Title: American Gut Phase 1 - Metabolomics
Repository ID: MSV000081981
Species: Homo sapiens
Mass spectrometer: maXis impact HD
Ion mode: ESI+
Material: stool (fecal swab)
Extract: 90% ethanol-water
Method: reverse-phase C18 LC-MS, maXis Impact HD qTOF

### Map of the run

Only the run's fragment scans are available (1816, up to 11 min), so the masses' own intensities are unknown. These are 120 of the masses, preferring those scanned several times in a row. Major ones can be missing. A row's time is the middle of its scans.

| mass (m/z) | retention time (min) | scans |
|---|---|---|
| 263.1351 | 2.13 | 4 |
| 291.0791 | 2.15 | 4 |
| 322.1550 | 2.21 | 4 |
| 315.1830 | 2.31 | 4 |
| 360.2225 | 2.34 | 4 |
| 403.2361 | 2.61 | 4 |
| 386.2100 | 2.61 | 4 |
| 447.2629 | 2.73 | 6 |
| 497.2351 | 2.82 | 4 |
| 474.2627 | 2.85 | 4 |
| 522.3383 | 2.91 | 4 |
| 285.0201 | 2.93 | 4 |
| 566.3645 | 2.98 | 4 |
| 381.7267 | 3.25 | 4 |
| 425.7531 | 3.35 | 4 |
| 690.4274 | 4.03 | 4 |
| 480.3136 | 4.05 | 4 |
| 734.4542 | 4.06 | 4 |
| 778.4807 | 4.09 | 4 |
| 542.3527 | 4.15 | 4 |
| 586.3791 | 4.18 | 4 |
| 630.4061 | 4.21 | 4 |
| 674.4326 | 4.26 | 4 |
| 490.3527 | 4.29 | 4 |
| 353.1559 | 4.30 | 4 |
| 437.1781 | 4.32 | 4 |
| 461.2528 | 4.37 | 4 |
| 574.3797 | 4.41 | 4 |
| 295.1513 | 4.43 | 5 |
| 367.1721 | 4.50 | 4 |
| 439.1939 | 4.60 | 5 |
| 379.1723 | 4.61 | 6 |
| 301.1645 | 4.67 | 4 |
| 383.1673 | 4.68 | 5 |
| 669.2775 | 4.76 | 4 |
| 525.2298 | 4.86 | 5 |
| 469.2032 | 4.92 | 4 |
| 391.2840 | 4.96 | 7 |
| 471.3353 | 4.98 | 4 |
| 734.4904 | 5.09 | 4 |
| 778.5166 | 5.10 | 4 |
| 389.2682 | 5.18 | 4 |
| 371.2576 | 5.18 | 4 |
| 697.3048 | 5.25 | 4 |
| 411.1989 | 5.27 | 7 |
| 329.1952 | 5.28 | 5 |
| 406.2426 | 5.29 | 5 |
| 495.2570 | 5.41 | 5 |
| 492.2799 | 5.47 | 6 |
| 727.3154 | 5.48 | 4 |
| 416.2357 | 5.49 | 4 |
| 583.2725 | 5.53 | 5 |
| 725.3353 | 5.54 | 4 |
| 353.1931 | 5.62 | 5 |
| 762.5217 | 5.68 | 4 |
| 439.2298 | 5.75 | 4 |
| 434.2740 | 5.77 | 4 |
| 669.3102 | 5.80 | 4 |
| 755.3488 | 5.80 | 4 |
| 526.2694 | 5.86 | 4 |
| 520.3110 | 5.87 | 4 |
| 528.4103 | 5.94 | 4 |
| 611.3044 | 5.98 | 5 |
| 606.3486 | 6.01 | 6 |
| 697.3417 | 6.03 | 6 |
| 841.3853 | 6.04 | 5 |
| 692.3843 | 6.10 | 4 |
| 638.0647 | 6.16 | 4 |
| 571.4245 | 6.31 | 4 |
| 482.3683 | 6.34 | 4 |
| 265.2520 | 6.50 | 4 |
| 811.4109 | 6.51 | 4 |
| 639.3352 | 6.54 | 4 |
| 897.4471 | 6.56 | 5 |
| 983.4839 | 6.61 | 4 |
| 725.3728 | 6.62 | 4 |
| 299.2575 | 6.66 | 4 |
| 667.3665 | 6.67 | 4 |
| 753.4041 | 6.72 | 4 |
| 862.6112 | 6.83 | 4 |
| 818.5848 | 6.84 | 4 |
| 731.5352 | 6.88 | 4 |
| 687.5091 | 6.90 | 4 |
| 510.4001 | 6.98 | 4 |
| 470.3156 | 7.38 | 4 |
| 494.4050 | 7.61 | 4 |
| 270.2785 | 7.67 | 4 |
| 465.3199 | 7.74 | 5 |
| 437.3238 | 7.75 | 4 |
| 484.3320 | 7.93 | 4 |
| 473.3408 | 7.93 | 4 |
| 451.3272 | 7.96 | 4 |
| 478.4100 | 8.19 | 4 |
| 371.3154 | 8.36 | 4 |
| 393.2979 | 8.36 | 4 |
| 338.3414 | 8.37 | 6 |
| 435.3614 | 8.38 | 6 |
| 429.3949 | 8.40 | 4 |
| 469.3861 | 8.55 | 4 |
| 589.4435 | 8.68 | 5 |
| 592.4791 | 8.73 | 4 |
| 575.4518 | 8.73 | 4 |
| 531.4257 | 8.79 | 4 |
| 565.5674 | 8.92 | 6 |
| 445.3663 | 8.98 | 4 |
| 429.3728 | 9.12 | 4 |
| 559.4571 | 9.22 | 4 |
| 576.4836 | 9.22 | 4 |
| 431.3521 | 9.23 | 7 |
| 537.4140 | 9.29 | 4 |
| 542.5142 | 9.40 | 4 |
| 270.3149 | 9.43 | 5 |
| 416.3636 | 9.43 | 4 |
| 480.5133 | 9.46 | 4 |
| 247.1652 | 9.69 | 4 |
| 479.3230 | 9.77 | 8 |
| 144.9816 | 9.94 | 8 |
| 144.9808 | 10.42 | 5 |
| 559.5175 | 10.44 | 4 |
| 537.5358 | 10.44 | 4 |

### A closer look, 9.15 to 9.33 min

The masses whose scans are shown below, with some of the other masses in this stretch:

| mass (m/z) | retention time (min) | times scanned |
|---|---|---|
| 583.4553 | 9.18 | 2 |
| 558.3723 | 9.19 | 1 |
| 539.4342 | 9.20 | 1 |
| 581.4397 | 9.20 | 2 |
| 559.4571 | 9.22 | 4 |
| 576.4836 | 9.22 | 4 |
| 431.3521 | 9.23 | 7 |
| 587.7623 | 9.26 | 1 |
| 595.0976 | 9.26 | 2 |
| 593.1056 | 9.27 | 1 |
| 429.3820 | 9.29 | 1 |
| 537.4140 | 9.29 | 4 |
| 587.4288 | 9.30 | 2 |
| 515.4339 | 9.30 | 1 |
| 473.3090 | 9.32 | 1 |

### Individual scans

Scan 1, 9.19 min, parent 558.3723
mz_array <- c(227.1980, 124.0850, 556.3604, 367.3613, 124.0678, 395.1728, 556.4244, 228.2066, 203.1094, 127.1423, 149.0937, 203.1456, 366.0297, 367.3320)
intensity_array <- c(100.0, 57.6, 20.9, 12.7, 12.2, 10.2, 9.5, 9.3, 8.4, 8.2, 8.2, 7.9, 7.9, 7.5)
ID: No confident match or formula.

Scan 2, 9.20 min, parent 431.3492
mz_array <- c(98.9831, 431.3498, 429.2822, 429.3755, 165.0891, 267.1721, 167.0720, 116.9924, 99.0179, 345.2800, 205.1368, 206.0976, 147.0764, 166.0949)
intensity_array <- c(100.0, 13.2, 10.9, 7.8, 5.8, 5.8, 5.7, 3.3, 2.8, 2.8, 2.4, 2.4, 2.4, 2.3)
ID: Best ion formula, uncertain: C28H47O3+. This scan alone may not settle the call. Some main peaks are unassigned, so the spectrum may be mixed.

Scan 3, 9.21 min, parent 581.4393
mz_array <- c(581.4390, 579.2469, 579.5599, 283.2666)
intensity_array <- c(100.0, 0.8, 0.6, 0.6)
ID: Best ion formula, uncertain: C32H62NaO7+. This ion alone may not settle the call.

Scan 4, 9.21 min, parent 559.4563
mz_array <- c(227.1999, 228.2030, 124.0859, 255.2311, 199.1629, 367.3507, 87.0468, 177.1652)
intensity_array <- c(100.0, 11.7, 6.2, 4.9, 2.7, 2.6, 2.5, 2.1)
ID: Composition C32H63O7+; not identified further. This scan alone may not settle the call. (p = 0.96).
Peaks:
  m/z 227.1999 C14H27O2+
  m/z 255.2311 C16H31O2+

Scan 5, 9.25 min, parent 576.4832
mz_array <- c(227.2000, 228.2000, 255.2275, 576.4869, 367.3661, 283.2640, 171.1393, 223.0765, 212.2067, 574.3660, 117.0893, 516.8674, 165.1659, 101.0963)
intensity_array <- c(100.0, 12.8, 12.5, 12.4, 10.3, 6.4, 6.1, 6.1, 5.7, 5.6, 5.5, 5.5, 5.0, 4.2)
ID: Best ion formula, uncertain: C32H66NO7+. (p = 0.60).
Peaks:
  m/z 101.0963 C6H13O+
  m/z 227.2000 C14H27O2+
  m/z 283.2640 C18H35O2+
  m/z 576.4869 C32H66NO7+ precursor

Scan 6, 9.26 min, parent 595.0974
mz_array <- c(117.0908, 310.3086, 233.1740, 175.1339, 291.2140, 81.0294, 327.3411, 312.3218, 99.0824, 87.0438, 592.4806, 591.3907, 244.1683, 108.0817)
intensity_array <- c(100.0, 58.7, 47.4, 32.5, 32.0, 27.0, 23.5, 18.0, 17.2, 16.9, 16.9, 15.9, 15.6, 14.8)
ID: Small ions: 87.0438 C4H7O2+.

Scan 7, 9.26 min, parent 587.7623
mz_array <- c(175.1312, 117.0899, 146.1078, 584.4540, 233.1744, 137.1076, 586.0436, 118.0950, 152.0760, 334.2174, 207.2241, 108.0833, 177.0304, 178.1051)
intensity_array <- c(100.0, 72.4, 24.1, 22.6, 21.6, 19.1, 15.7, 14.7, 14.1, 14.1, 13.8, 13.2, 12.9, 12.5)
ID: Small ions: 137.1076 C8H13N2+.

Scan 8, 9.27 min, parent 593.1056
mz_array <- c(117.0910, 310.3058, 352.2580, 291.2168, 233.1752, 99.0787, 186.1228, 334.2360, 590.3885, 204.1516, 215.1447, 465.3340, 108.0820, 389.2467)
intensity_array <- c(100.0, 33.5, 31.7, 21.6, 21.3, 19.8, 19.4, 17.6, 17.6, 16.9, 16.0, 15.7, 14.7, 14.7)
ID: Small ions: 117.0910 C6H13O2+.

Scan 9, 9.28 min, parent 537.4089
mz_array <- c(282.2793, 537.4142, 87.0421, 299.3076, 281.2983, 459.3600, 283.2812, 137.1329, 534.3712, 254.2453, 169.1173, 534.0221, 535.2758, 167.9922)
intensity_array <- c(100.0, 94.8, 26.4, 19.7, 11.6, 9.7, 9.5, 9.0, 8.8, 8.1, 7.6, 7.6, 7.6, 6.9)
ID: Small ions: 137.1329 C10H17+.

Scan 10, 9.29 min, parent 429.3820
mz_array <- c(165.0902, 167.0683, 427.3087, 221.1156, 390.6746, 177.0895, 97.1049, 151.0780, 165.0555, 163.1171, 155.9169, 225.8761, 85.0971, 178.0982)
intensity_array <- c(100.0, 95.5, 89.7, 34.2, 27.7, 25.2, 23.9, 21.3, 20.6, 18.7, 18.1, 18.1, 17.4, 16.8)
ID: Unknown.

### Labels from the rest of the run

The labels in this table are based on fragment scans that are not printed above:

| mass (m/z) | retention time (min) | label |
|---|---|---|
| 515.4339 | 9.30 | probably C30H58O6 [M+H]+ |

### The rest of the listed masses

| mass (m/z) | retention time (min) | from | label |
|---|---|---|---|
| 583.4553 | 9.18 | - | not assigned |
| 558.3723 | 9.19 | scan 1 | not assigned |
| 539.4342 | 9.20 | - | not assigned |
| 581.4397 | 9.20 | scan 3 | tentatively C32H62NaO7+ |
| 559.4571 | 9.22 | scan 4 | probably C32H63O7+ |
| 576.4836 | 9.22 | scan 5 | tentatively C32H66NO7+ |
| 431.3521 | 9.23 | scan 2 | tentatively C28H47O3+ (the spectrum may be mixed) |
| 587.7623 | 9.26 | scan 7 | not assigned |
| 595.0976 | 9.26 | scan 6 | not assigned |
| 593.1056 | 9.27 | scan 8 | not assigned |
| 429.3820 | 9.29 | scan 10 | not assigned |
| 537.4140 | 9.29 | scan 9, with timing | probably [M+Na]+ of the molecule that gives 515.4339 (C30H58O6) |
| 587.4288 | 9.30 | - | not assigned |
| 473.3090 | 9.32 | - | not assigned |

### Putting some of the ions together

- At 9.30 min, 2 masses probably come from one molecule, C30H58O6: 515.4339 [M+H]+ and 537.4140 [M+Na]+.